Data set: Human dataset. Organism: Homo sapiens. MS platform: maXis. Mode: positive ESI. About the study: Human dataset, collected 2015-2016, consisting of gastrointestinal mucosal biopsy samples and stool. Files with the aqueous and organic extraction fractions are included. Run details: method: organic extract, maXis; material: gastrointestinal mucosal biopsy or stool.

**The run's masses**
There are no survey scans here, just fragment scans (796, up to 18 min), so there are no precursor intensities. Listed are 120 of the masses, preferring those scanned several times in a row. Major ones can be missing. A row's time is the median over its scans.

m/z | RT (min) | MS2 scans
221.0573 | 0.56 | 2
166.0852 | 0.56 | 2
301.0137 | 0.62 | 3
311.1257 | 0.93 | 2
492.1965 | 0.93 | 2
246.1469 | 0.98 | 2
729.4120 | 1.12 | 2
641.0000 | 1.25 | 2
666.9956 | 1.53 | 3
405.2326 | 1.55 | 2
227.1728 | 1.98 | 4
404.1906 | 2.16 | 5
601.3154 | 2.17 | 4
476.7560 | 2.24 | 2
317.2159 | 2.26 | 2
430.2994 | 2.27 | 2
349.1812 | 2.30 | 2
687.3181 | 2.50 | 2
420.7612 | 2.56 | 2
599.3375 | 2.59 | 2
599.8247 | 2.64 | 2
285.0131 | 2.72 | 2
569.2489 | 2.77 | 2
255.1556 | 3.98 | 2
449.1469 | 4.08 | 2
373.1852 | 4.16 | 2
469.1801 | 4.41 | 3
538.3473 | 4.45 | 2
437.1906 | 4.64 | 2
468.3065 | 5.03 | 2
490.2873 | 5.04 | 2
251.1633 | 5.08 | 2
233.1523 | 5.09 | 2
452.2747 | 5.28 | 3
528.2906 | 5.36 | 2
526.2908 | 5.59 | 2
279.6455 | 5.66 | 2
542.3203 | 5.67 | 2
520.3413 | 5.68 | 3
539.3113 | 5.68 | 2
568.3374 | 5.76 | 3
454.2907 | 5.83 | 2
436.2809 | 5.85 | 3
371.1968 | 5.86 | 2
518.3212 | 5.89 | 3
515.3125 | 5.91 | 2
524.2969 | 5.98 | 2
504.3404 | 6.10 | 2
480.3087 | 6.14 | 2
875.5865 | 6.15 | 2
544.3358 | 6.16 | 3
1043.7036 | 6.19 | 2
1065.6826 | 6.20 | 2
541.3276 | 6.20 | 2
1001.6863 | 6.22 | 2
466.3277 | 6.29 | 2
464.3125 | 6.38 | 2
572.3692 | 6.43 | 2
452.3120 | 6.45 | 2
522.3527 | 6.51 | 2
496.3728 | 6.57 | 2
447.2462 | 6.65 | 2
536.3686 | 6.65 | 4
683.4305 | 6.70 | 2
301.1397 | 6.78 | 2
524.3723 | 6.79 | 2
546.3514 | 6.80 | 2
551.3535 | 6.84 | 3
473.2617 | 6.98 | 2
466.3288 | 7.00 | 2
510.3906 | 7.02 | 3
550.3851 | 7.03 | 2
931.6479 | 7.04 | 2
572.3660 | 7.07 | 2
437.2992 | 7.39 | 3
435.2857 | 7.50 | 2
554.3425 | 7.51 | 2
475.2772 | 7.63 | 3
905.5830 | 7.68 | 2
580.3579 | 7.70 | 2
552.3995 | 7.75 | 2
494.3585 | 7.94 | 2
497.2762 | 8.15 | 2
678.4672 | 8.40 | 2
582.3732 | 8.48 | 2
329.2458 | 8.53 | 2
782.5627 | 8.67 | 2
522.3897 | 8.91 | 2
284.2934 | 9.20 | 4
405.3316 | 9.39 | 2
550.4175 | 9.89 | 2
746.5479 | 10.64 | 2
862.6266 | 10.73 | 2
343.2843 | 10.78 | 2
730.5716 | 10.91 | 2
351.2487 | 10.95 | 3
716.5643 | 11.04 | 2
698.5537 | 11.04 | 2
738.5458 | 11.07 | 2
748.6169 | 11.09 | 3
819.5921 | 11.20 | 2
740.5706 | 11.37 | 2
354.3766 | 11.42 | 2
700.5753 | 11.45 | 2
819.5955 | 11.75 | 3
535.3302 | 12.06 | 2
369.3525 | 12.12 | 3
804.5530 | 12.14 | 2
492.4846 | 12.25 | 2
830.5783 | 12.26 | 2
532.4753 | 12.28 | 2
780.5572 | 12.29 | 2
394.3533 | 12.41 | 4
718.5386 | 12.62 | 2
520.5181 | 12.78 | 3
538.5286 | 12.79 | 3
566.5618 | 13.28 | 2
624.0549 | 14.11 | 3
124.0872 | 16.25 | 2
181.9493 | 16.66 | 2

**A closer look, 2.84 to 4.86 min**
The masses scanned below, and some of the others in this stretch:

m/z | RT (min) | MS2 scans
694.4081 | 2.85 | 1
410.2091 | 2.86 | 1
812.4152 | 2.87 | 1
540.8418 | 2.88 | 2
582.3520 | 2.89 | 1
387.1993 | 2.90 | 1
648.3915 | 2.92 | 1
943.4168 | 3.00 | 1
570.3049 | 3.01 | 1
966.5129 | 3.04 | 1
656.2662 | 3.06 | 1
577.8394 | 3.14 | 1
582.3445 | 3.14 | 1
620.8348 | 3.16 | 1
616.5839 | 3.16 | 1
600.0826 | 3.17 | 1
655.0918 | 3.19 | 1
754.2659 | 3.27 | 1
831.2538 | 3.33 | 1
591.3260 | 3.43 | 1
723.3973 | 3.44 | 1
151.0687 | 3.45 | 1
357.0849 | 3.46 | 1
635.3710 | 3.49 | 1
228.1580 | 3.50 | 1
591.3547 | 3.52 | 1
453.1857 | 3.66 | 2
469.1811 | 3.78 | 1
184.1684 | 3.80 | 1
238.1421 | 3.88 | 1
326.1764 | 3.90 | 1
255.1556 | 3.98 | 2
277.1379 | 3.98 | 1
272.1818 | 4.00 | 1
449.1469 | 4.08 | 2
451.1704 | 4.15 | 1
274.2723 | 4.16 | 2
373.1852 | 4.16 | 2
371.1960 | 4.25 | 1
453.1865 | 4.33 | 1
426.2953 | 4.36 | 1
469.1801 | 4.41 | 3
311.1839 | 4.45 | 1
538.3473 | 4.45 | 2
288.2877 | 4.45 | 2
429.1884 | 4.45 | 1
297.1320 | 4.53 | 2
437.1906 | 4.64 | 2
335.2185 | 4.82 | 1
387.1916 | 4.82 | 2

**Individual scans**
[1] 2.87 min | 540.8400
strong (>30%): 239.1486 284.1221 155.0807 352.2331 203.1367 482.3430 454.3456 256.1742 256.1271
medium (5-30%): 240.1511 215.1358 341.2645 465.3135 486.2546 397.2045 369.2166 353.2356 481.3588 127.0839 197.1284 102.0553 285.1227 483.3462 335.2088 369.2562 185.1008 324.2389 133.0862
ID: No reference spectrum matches. Formula: undetermined. Fragments with one fitting formula: 133.0862 C6H13O3+, 102.0553 C4H8NO2+.

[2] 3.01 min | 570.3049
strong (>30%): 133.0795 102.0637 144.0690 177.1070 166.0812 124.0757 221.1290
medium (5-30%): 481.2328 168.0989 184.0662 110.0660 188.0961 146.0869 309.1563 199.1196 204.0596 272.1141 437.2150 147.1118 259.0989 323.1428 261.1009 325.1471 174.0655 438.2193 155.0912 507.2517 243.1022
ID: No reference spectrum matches. Formula: undetermined. Fragments with one fitting formula: 147.1118 C6H15N2O2+, 124.0757 C7H10NO+.

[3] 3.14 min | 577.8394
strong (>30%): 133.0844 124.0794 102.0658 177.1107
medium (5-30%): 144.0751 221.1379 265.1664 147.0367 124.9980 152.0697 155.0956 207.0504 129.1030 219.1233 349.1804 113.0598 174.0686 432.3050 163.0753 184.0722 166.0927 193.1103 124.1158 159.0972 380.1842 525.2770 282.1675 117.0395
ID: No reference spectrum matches. Formula: undetermined. Fragments with one fitting formula: 144.0751 C5H10N3O2+, 113.0598 C6H9O2+.

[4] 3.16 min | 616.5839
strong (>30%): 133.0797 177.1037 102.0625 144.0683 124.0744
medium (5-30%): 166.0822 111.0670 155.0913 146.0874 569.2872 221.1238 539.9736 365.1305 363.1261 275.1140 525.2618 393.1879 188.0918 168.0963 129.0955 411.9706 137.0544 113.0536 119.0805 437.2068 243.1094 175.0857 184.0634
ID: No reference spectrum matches. Formula: undetermined. Fragments with one fitting formula: 155.0913 C6H11N4O+, 119.0805 C4H11N2O2+.

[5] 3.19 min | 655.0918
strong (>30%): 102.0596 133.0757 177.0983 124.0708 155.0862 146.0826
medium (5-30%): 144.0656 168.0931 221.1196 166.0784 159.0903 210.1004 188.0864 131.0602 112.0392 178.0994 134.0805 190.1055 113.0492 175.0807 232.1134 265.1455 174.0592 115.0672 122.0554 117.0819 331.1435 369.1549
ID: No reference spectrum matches. Formula: undetermined. Fragments with one fitting formula: 159.0903 C10H11N2+, 144.0656 C6H10NO3+, 112.0392 C5H6NO2+.

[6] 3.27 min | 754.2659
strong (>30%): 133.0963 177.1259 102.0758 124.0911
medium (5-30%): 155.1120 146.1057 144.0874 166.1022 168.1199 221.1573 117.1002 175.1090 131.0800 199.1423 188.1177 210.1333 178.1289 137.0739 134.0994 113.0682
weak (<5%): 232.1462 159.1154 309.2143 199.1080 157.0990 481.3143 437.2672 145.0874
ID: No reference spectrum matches. Formula: undetermined. Fragments with one fitting formula: 133.0963 C5H13N2O2+, 131.0800 C5H11N2O2+.

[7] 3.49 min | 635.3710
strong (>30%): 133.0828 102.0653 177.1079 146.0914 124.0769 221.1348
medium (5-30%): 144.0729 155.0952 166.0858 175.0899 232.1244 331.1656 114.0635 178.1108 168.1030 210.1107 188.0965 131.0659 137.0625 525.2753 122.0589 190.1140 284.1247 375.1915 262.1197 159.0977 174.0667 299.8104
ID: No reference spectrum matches. Formula: undetermined. Fragments with one fitting formula: 146.0914 C5H12N3O2+, 102.0653 C3H8N3O+.

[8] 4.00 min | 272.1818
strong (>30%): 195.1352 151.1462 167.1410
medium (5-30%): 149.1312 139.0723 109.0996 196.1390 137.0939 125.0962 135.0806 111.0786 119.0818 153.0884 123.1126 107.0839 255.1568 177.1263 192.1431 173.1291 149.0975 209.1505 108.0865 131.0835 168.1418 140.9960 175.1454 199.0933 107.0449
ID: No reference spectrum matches. Formula: undetermined.

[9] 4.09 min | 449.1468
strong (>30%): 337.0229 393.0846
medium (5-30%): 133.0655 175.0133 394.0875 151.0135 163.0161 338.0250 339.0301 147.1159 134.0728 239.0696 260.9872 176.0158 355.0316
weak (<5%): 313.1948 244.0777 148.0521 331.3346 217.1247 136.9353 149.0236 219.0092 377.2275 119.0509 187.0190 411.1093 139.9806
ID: Ion formula probably C19H31O8P2+. This scan alone may not settle the call.
Annotated peaks:
393.0846 = C15H23O8P2+ (loss of C4H8)
337.0229 = C11H15O8P2+
239.0696 = C15H11O3+
149.0236 = C8H5O3+
147.1159 = C11H15+
Possible structures for C19H30O8P2 [M+H]+ (probability):
CC(C)(C)c1ccc(OP2(=O)OCC3(COP(=O)(O)OC3)CO2)c(C(C)(C)C)c1 32%
not listed 68%

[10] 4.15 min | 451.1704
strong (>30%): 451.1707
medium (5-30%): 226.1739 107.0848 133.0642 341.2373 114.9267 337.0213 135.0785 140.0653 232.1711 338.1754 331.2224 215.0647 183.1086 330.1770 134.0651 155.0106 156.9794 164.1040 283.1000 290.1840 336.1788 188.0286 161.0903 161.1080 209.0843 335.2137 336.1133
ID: Ion formula probably C24H28NaO7+. Another ion of the same compound would help confirm this. Much of the strong signal is not assigned to this ion.

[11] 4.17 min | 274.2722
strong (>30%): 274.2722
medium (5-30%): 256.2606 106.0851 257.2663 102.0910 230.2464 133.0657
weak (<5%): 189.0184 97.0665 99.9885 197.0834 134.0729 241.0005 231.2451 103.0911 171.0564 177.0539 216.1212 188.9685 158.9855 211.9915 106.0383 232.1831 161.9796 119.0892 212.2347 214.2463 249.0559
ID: Ion formula probably C16H36NO2+.

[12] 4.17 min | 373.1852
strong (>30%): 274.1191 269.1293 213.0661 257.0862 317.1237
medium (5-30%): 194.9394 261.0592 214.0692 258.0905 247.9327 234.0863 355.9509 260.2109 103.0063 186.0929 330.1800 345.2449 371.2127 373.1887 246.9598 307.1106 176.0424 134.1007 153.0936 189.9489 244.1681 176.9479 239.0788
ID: Composition C19H25N4O4+; not identified further. This scan alone may not settle the call.

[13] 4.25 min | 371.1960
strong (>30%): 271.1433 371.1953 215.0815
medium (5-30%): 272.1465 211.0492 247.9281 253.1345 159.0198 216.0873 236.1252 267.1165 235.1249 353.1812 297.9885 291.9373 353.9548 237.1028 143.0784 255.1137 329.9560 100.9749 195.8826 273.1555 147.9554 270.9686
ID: Ion C21H27N2O4+, likely [M+H]+ of C21H26N2O4; structure open. This scan alone may not settle the call.
Annotated peaks:
371.1953 = precursor
271.1433 = C16H19N2O2+
215.0815 = C12H11N2O2+
211.0492 = C12H7N2O2+

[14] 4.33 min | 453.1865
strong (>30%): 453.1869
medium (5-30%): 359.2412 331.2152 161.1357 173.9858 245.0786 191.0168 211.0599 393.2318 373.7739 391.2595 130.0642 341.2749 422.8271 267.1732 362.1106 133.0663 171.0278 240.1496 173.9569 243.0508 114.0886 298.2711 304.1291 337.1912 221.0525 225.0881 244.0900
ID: Ion formula probably C24H30NaO7+. This scan alone may not settle the call. Much of the strong signal is not assigned to this ion.

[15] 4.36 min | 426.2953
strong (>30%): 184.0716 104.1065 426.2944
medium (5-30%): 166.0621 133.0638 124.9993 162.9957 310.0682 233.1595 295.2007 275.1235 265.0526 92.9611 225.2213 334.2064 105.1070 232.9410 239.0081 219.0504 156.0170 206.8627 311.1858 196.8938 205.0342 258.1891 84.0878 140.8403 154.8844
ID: Tentatively the lipid LPC O-12:0 (C20H44NO6P, [M+H]+).

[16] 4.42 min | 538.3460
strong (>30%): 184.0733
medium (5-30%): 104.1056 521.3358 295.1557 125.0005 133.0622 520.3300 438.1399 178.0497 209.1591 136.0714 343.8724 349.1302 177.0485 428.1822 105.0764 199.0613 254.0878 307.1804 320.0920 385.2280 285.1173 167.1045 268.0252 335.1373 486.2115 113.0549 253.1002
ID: Composition C26H53NO8P+; not identified further. This scan alone may not settle the call.

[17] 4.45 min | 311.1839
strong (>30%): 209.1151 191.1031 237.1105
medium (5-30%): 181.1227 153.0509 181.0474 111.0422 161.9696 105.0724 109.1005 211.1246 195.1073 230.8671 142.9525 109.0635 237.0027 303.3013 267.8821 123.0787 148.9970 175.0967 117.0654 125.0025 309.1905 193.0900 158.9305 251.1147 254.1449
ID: Ion C17H27O5+, likely [M+H]+ of C17H26O5; structure open.
Annotated peaks:
237.1105 = C13H17O4+ (loss of C4H10O)
209.1151 = C12H17O3+
175.0967 = C8H15O4+
109.1005 = C8H13+
109.0635 = C7H9O+

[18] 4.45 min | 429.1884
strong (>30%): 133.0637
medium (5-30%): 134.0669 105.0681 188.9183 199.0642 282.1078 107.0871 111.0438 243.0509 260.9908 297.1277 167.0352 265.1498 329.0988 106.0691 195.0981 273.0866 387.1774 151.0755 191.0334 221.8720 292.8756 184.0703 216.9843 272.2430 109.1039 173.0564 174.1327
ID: Ion formula probably C24H29O7+.
Annotated peaks:
387.1774 = C22H27O6+ (loss of C2H2O)
329.0988 = C18H17O6+
297.1277 = C22H17O+
191.0334 = C10H7O4+
151.0755 = C9H11O2+
133.0637 = C9H9O+
111.0438 = C6H7O2+

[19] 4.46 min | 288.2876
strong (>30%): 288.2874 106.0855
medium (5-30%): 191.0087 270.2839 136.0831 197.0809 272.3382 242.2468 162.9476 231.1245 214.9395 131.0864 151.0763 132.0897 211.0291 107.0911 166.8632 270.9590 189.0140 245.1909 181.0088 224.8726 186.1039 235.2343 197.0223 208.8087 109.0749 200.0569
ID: Ion formula probably C17H38NO2+. This scan alone may not settle the call.

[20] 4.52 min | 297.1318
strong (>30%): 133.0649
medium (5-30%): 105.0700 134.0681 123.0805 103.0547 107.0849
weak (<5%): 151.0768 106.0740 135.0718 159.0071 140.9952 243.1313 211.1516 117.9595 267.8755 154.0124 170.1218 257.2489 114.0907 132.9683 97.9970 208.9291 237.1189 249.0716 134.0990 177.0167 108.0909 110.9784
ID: Ion C15H21O6+, likely [M+H]+ of C15H20O6; structure open. This scan alone may not settle the call.
Annotated peaks:
133.0649 = C9H9O+
123.0805 = C8H11O+
107.0849 = C8H11+
105.0700 = C8H9+
103.0547 = C8H7+

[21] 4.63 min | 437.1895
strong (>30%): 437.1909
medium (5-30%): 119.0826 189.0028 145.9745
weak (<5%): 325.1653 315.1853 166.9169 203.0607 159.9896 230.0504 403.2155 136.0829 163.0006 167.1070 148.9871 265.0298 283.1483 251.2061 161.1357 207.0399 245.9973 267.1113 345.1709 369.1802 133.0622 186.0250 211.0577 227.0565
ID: Ion formula probably C24H30NaO6+. This scan alone may not settle the call.

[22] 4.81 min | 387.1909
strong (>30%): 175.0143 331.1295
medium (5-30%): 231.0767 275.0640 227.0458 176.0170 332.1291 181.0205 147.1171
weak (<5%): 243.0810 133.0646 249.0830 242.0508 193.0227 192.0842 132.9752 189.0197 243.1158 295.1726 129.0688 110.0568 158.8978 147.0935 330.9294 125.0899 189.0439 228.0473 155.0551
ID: Ion formula probably C19H32O6P+.
Annotated peaks:
331.1295 = C15H24O6P+ (loss of C4H8)
231.0767 = C10H16O4P+
227.0458 = C10H12O4P+
175.0143 = C6H8O4P+
147.1171 = C11H15+
Possible structures for C19H31O6P [M+H]+ (probability):
CC(C)(C)c1ccc(OP2(=O)OCC(CO)(CO)CO2)c(C(C)(C)C)c1 (in silico) 18%
not listed 82%

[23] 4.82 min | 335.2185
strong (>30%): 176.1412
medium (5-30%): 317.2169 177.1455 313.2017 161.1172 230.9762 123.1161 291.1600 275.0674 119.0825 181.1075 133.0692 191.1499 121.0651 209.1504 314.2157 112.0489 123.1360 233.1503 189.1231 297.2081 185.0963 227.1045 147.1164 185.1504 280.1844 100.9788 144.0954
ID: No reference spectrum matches. Formula: undetermined. Fragments with one fitting formula: 161.1172 C8H17O3+, 123.1161 C9H15+, 121.0651 C8H9O+.

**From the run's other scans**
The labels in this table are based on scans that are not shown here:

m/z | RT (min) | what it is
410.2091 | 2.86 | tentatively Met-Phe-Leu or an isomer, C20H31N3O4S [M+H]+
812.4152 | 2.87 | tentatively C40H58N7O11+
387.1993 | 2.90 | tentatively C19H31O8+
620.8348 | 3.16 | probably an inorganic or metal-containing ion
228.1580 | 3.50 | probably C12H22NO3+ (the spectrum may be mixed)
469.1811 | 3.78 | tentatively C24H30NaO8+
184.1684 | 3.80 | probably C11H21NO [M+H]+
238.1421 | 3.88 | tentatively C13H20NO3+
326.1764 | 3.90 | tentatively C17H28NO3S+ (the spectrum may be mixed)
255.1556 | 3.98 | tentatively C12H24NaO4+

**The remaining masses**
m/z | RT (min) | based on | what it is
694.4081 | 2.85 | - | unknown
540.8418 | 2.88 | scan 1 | unknown
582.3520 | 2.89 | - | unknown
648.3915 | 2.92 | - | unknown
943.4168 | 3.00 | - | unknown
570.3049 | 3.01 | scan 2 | unknown
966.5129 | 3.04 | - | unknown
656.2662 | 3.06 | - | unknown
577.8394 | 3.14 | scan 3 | unknown
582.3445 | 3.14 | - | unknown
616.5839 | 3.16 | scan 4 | unknown
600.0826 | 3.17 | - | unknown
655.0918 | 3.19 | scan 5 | unknown
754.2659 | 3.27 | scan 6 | unknown
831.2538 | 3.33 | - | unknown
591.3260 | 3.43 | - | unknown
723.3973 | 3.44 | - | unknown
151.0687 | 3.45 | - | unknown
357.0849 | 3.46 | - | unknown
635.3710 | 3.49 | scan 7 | unknown
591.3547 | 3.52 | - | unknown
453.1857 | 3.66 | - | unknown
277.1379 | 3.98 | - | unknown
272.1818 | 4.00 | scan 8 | unknown
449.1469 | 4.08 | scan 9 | tentatively C19H31O8P2+
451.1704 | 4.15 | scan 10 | tentatively C24H28NaO7+ (the spectrum may be mixed)
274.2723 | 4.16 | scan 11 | tentatively C16H36NO2+
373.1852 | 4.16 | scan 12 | probably C19H25N4O4+
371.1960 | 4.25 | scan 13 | probably C21H26N2O4 [M+H]+
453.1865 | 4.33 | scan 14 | tentatively C24H30NaO7+ (the spectrum may be mixed)
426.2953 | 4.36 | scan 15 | tentatively LPC O-12:0, C20H44NO6P [M+H]+, often an added standard
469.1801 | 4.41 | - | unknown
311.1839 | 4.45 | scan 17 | probably C17H26O5 [M+H]+
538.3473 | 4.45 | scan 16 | probably C26H53NO8P+
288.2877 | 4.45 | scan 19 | tentatively C17H38NO2+
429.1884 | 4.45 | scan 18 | tentatively C24H29O7+
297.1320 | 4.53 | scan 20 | probably C15H20O6 [M+H]+
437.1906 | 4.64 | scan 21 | tentatively C24H30NaO6+
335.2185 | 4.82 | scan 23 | unknown
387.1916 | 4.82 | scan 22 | tentatively C19H32O6P+